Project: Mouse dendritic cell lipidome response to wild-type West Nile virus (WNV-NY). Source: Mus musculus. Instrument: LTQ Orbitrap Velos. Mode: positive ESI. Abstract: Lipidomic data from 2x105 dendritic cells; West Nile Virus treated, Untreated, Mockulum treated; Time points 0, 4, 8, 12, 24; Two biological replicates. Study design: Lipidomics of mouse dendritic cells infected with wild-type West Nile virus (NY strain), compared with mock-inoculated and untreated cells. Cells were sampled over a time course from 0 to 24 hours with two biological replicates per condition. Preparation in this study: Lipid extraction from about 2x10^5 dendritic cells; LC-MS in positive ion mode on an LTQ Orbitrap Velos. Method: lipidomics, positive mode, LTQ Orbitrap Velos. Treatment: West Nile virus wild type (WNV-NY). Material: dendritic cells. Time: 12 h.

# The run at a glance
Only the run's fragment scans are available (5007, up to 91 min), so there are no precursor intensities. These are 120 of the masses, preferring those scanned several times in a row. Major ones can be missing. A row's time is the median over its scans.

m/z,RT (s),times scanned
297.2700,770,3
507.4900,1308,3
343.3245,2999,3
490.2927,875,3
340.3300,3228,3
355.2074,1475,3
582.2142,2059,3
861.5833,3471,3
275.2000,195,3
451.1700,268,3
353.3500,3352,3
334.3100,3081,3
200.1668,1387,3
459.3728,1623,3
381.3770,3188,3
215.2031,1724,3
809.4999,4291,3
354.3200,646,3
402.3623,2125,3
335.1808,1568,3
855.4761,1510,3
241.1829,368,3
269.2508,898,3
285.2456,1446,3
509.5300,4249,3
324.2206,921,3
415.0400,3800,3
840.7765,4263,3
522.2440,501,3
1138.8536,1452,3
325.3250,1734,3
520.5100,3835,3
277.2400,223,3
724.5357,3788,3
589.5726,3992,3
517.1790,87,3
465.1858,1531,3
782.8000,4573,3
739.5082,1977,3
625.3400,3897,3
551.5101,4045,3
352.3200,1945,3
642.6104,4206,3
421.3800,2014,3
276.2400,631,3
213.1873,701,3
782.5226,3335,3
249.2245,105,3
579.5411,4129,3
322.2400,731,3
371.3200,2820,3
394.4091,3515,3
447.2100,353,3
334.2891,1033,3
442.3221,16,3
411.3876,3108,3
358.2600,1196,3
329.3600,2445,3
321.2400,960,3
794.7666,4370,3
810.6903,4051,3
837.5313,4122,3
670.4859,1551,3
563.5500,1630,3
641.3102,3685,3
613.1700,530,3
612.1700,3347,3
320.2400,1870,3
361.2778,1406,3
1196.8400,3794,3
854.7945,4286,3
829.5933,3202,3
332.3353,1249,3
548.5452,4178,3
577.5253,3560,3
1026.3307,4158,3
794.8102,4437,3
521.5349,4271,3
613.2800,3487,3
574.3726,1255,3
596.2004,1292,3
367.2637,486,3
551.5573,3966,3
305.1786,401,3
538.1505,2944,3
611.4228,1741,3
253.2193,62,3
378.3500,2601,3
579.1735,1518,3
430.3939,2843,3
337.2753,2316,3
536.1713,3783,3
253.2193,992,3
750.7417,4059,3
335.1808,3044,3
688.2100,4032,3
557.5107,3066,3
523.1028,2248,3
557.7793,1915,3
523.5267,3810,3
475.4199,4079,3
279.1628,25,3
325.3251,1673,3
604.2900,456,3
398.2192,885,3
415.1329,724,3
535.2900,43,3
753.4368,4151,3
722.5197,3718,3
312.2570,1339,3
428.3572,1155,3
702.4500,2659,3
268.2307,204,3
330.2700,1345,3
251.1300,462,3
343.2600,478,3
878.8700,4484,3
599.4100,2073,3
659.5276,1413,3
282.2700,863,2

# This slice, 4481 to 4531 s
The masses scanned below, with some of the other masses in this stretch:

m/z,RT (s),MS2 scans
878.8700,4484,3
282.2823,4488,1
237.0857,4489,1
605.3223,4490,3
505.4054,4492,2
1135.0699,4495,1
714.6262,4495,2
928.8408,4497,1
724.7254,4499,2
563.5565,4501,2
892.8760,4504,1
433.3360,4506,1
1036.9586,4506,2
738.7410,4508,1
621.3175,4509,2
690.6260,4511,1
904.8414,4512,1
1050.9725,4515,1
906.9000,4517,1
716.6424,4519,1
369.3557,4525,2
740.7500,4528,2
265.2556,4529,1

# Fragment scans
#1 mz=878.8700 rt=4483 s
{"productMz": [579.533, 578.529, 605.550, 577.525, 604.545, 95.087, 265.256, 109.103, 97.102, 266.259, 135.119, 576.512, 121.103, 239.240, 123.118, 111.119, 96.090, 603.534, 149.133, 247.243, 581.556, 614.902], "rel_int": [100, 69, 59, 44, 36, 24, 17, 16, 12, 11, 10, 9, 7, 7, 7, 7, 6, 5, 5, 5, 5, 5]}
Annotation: Ion formula probably C56H112NO5+. A better scan would help confirm this. Estimated probability 0.73.
Peak assignments: 95.087: C7H11+ | 97.102: C7H13+ | 109.103: C8H13+ | 111.119: C8H15+ | 121.103: C9H13+ | 123.118: C9H15+ | 135.119: C10H15+ | 149.133: C11H17+ | 239.240: C16H31O+ | 247.243: C18H31+ | 265.256: C18H33O+ | 581.556: C37H73O4+

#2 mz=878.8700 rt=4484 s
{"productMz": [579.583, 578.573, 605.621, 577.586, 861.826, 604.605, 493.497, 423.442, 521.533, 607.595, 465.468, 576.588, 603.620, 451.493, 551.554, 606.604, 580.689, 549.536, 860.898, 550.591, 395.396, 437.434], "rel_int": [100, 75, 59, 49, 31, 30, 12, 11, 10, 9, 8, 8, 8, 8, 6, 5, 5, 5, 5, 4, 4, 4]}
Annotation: Ion formula probably C56H112NO5+. A better scan would help confirm this. Estimated probability 0.57.
Peak assignments: 395.396: C26H51O2+ | 451.493: C31H63O+ | 465.468: C31H61O2+ | 521.533: C35H69O2+ | 549.536: C36H69O3+ | 579.583: C38H75O3+ | 603.620: C41H79O2+ | 604.605: C40H78NO2+

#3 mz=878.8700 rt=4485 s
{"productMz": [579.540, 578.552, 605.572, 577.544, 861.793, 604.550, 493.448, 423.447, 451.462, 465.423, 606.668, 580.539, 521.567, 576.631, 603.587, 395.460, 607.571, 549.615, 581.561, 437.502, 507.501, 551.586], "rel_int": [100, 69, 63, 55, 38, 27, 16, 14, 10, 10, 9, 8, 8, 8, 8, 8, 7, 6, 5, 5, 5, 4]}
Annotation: Ion formula probably C56H112NO5+. A better scan would help confirm this. Estimated probability 0.73.
Peak assignments: 521.567: C36H73O+ | 551.586: C37H75O2+ | 578.552: C37H72NO3+ | 579.540: C37H71O4+ | 580.539: C36H70NO4+ | 581.561: C37H73O4+ | 606.668: C41H84NO+ | 607.571: C39H75O4+

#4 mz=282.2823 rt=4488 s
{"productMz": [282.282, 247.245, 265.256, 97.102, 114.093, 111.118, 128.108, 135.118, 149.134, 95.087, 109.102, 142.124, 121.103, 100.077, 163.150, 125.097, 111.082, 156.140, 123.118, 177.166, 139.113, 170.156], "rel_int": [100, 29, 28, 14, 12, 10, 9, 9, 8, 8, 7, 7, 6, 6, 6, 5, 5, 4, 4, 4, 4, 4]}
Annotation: A weak lead: FA 18:1 amide, C18H35NO, [M+H]+. Estimated probability 0.53.
Peak assignments: 95.087: C7H11+ (C11H25NO lost) | 97.102: C7H13+ (C11H23NO lost) | 100.077: C5H10NO+ (C13H26 lost) | 109.102: C8H13+ (C10H23NO lost) | 111.082: C7H11O+ (C11H25N lost) | 111.118: C8H15+ (C10H21NO lost) | 114.093: C6H12NO+ (C12H24 lost) | 121.103: C9H13+ | 123.118: C9H15+ (C9H21NO lost) | 125.097: C8H13O+ (C10H23N lost) | 128.108: C7H14NO+ (C11H22 lost) | 135.118: C10H15+ | 139.113: C9H15O+ (C9H21N lost) | 142.124: C8H16NO+ (C10H20 lost) | 149.134: C11H17+ | 156.140: C9H18NO+ (C9H18 lost) | 170.156: C10H20NO+ (C8H16 lost) | 247.245: C18H31+ (H2O + NH3 lost) | 265.256: C18H33O+ (NH3 lost) | 282.282: C18H36NO+ (precursor)

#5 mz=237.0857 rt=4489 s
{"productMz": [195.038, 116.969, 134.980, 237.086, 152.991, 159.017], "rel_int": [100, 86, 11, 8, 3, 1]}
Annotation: Reads as calcium adduct ion (CaC8H21O3S+). Estimated probability 0.93.

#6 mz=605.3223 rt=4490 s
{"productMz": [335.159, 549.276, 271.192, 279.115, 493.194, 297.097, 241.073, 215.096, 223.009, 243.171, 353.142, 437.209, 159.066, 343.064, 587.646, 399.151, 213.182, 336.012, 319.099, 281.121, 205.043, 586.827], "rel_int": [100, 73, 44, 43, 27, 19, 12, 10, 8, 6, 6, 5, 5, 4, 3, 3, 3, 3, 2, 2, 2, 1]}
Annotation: [M+H]+ of C33H50O6P2, probably Bis (2,4-di-tert-butylphenyl) pentaerythritol diphosphite, CC(C)(C)c1ccc(OP2OCC3(CO2)COP(Oc2ccc(C(C)(C)C)cc2C(C)(C)C)OC3)c(C(C)(C)C)c1. Estimated probability 0.73. Likely class: Benzene and substituted derivatives. A better scan would help confirm this.
Structure candidates for C33H50O6P2 [M+H]+, most likely first: Bis (2,4-di-tert-butylphenyl) pentaerythritol diphosphite, CC(C)(C)c1ccc(OP2OCC3(CO2)COP(Oc2ccc(C(C)(C)C)cc2C(C)(C)C)OC3)c(C(C)(C)C)c1 0.73 | none of these 0.27
Peak assignments: 215.096: C7H21O3P2+ | 493.194: C25H35O6P2+ (C8H16 lost)

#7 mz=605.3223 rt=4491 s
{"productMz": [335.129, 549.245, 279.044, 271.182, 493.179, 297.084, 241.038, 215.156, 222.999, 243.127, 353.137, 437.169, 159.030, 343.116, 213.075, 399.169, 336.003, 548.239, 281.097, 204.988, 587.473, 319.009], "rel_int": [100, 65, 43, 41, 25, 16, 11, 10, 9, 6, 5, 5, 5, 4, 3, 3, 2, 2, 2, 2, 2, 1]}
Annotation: The ion is C33H51O6P2+. A better scan would help confirm this.

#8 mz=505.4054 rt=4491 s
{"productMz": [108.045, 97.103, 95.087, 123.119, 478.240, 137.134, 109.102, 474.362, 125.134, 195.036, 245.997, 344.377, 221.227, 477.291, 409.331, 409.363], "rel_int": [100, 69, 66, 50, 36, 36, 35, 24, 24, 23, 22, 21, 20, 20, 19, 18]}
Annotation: Ion formula probably C30H53N2O4+. A better scan would help confirm this. Estimated probability 0.75.
Peak assignments: 95.087: C7H11+ | 97.103: C7H13+ | 108.045: C6H6NO+ | 109.102: C8H13+ | 123.119: C9H15+ | 125.134: C9H17+ | 137.134: C10H17+ | 221.227: C16H29+ | 409.331: C25H45O4+ (C5H8N2 lost) | 409.363: C28H45N2+ | 474.362: C29H48NO4+ (CH5N lost)

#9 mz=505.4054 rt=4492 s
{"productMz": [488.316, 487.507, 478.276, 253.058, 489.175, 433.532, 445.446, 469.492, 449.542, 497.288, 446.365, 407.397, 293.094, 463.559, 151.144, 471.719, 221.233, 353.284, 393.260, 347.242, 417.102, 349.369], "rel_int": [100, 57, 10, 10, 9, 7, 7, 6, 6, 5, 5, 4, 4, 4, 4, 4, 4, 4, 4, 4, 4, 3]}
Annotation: Ion formula probably C30H53N2O4+. A better scan would help confirm this. Some main peaks are unassigned, so the spectrum may be mixed.

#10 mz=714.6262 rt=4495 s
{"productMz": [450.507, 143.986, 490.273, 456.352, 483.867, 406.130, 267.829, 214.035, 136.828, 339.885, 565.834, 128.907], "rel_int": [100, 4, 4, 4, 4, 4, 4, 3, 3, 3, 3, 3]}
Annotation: Tentative formulas, best first: C42H84NO7+, score 0.23.

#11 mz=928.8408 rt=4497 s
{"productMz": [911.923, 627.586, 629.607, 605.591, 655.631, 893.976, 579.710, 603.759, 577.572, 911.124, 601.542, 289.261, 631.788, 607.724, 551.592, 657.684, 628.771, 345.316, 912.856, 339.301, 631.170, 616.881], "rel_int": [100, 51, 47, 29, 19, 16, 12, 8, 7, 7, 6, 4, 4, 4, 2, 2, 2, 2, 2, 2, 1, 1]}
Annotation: Ion formula probably C59H110NO6+. Estimated probability 0.81.
Peak assignments: 577.572: C42H73+ | 601.542: C36H73O6+ | 605.591: C40H77O3+ | 655.631: C41H83O5+

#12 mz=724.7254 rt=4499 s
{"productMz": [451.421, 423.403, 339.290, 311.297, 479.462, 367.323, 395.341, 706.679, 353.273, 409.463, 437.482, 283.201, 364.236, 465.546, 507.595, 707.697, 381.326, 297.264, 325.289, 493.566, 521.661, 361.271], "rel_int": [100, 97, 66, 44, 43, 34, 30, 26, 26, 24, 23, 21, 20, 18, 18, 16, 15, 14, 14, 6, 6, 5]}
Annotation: Ion formula probably C46H94NO4+.

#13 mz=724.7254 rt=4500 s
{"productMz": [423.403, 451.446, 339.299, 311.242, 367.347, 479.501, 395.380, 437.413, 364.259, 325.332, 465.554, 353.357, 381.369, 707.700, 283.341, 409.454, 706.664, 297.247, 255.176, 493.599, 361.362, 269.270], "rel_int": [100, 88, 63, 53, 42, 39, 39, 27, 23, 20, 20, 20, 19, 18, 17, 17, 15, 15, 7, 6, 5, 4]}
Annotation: Neutral losses: NH3 to 707.700. Tentative formulas, best first: C46H94NO4+, score 0.68. Top candidate: [M+NH4]+ of C46H90O4. Assuming C46H94NO4+: assigned product ions: 707.700 C46H91O4+, 297.247 C18H33O3+, 283.341 C20H43+.

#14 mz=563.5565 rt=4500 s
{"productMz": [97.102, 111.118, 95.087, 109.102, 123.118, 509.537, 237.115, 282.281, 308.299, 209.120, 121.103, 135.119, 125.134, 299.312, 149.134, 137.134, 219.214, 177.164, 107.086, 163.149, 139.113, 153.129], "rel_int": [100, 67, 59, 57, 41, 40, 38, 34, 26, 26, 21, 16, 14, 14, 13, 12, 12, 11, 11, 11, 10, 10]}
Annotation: C36H71N2O2+; most likely C36H70N2O2 as [M+H]+. No structure assigned. Estimated probability 0.70.
Peak assignments: 95.087: C7H11+ | 97.102: C7H13+ | 107.086: C8H11+ | 109.102: C8H13+ | 111.118: C8H15+ | 121.103: C9H13+ | 123.118: C9H15+ | 125.134: C9H17+ | 135.119: C10H15+ | 137.134: C10H17+ | 139.113: C9H15O+ | 149.134: C11H17+ | 153.129: C10H17O+ | 163.149: C12H19+ | 177.164: C13H21+ | 219.214: C16H27+ | 282.281: C18H36NO+ | 299.312: C18H39N2O+ | 308.299: C20H38NO+ | 509.537: C34H69O2+ (C2H2N2 lost)

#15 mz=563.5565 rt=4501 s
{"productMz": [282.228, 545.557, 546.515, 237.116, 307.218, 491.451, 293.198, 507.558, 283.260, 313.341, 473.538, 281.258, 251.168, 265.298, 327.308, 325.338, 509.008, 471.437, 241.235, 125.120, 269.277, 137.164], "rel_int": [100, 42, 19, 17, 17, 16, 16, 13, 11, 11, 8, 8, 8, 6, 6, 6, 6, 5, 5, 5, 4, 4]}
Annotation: Ion formula probably C36H71N2O2+. A better scan would help confirm this.

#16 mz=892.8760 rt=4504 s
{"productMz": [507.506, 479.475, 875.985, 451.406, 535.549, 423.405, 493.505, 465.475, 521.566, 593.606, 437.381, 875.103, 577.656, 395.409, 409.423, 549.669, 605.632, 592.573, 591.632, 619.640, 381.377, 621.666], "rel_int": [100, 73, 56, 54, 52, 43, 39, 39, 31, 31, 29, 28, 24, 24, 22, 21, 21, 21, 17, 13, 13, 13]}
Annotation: Ion formula probably C57H114NO5+. Estimated probability 0.60.
Peak assignments: 381.377: C25H49O2+ | 423.405: C31H51+ | 437.381: C31H49O+ | 465.475: C31H61O2+ | 493.505: C33H65O2+ | 521.566: C36H73O+ | 535.549: C36H71O2+ | 592.573: C38H74NO3+ | 605.632: C41H81O2+ | 619.640: C42H83O2+ | 621.666: C42H85O2+

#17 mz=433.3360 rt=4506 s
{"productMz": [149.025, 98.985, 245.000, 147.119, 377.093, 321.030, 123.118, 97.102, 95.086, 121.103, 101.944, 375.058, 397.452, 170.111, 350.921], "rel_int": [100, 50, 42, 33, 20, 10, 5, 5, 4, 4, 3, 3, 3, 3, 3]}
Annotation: Ion formula probably C27H45O4+. A better scan would help confirm this. Estimated probability 0.68.
Peak assignments: 95.086: C7H11+ | 97.102: C7H13+ | 123.118: C9H15+ | 147.119: C11H15+ | 149.025: C8H5O3+

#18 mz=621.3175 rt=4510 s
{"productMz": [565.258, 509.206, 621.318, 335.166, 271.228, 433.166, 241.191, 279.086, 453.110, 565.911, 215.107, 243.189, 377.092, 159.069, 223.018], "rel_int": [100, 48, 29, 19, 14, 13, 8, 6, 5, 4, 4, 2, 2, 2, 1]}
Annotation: C33H51O7P2+; most likely C33H50O7P2 as [M+H]+. No structure assigned. Estimated probability 0.89. Likely class: Benzene and substituted derivatives. A better scan would help confirm this.
Structure candidates for C33H50O7P2 [M+H]+, most likely first: CC(C)(C)c1ccc(OP2OCC3(CO2)COP(=O)(Oc2ccc(C(C)(C)C)cc2C(C)(C)C)OC3)c(C(C)(C)C)c1 0.29 | CC(C)(C)c1ccc(OP2(=O)OCC3(CO2)COP(=O)(c2ccc(C(C)(C)C)cc2C(C)(C)C)OC3)c(C(C)(C)C)c1 (in silico) 0.03 | none of these 0.68
Peak assignments: 271.228: C16H31O3+ | 565.258: C29H43O7P2+ (C4H8 lost) | 621.318: C33H51O7P2+ (precursor)

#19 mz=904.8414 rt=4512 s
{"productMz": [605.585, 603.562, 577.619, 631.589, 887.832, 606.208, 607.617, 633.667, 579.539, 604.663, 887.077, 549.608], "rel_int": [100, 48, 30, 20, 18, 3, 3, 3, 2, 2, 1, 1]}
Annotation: Ion formula probably C57H110NO6+. Estimated probability 0.79.
Peak assignments: 603.562: C36H75O6+ | 631.589: C38H79O6+

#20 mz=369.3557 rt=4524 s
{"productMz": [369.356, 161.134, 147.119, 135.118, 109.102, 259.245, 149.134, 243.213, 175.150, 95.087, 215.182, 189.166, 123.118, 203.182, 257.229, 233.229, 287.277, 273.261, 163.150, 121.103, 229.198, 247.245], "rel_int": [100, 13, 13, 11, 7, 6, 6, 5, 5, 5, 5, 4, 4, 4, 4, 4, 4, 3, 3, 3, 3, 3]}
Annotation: [M+H-H2O]+ of C27H46O; best candidate, uncertain: Cholesterol, CC(C)CCCC(C)C1CCC2C3CC=C4CC(O)CCC4(C)C3CCC12C. Estimated probability 0.50. Likely class: Steroids and steroid derivatives.
Structure candidates for C27H46O [M+H-H2O]+, most likely first: Cholesterol, CC(C)CCCC(C)C1CCC2C3CC=C4CC(O)CCC4(C)C3CCC12C 0.50 | none of these 0.50
Peak assignments: 95.087: C7H11+ | 109.102: C8H13+ | 121.103: C9H13+ | 123.118: C9H15+ | 135.118: C10H15+ | 147.119: C11H15+ | 149.134: C11H17+ | 161.134: C12H17+ | 163.150: C12H19+ | 175.150: C13H19+ (C14H26 lost) | 189.166: C14H21+ (C13H24 lost) | 203.182: C15H23+ (C12H22 lost) | 215.182: C16H23+ (C11H22 lost) | 229.198: C17H25+ (C10H20 lost) | 233.229: C17H29+ (C10H16 lost) | 243.213: C18H27+ (C9H18 lost) | 247.245: C18H31+ (C9H14 lost) | 257.229: C19H29+ (C8H16 lost) | 259.245: C19H31+ (C8H14 lost) | 273.261: C20H33+ (C7H12 lost) | 287.277: C21H35+ (C6H10 lost) | 369.356: C27H45+ (precursor)

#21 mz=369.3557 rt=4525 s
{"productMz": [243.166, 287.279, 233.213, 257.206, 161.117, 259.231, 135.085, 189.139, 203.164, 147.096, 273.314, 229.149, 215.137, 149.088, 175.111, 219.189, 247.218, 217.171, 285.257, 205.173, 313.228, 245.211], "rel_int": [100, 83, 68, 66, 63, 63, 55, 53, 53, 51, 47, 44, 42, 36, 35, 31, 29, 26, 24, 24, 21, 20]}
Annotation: The ion is C27H45+. A better scan would help confirm this. Some main peaks are unassigned, so the spectrum may be mixed.

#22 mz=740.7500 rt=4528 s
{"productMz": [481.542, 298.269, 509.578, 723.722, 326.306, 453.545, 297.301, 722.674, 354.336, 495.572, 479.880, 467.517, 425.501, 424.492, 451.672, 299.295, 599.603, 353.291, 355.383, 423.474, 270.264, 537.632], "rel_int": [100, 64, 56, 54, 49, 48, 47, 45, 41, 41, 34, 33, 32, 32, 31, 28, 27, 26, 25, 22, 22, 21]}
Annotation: Neutral losses: NH3 to 723.722. Tentative formulas, best first: C49H94N3O+, score 0.11.

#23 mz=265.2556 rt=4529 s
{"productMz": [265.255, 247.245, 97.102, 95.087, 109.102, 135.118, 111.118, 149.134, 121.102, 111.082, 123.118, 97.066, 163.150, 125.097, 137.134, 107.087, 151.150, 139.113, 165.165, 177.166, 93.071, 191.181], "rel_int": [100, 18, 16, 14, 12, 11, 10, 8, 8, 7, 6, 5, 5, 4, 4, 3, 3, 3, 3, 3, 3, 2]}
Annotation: The ion is C18H33O+. Estimated probability 1.00. Likely class: Fatty Acyls.
Peak assignments: 93.071: C7H9+ (C11H24O lost) | 95.087: C7H11+ (C11H22O lost) | 97.066: C6H9O+ (C12H24 lost) | 97.102: C7H13+ (C11H20O lost) | 107.087: C8H11+ (C10H22O lost) | 109.102: C8H13+ (C10H20O lost) | 111.082: C7H11O+ (C11H22 lost) | 111.118: C8H15+ (C10H18O lost) | 121.102: C9H13+ (C9H20O lost) | 123.118: C9H15+ (C9H18O lost) | 125.097: C8H13O+ (C10H20 lost) | 135.118: C10H15+ (C8H18O lost) | 137.134: C10H17+ (C8H16O lost) | 139.113: C9H15O+ (C9H18 lost) | 149.134: C11H17+ (C7H16O lost) | 151.150: C11H19+ (C7H14O lost) | 163.150: C12H19+ (C6H14O lost) | 165.165: C12H21+ (C6H12O lost) | 177.166: C13H21+ (C5H12O lost) | 191.181: C14H23+ (C4H10O lost) | 247.245: C18H31+ (H2O lost) | 265.255: C18H33O+ (precursor)

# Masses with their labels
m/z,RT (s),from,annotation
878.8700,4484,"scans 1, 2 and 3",tentatively C56H112NO5+
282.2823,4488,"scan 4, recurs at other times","tentatively FA 18:1 amide, C18H35NO [M+H]+, usually a lab contaminant (perhaps background, or a peak's tail)"
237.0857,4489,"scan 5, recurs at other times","probably a calcium adduct ion (perhaps background, or a peak's tail)"
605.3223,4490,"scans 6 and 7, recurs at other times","likely Bis (2,4-di-tert-butylphenyl) pentaerythritol diphosphite, C33H50O6P2 [M+H]+, usually a lab contaminant (perhaps background, or a peak's tail)"
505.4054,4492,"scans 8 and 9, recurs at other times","tentatively C30H53N2O4+ (perhaps background, or a peak's tail)"
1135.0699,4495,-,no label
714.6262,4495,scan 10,no label
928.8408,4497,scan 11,tentatively C59H110NO6+
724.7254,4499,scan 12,tentatively C46H94NO4+
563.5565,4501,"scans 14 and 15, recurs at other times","probably C36H70N2O2 [M+H]+ (perhaps background, or a peak's tail)"
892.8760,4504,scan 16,tentatively C57H114NO5+
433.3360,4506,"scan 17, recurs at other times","tentatively C27H45O4+ (perhaps background, or a peak's tail)"
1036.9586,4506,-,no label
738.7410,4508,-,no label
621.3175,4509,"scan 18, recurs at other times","probably C33H50O7P2 [M+H]+ (perhaps background, or a peak's tail)"
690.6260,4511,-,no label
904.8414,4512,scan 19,tentatively C57H110NO6+
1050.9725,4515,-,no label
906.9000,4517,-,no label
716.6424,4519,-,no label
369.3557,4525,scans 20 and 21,"tentatively Cholesterol, C27H46O [M+H-H2O]+"
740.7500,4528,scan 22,no label
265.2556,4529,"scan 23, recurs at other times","C18H33O+ (perhaps background, or a peak's tail)"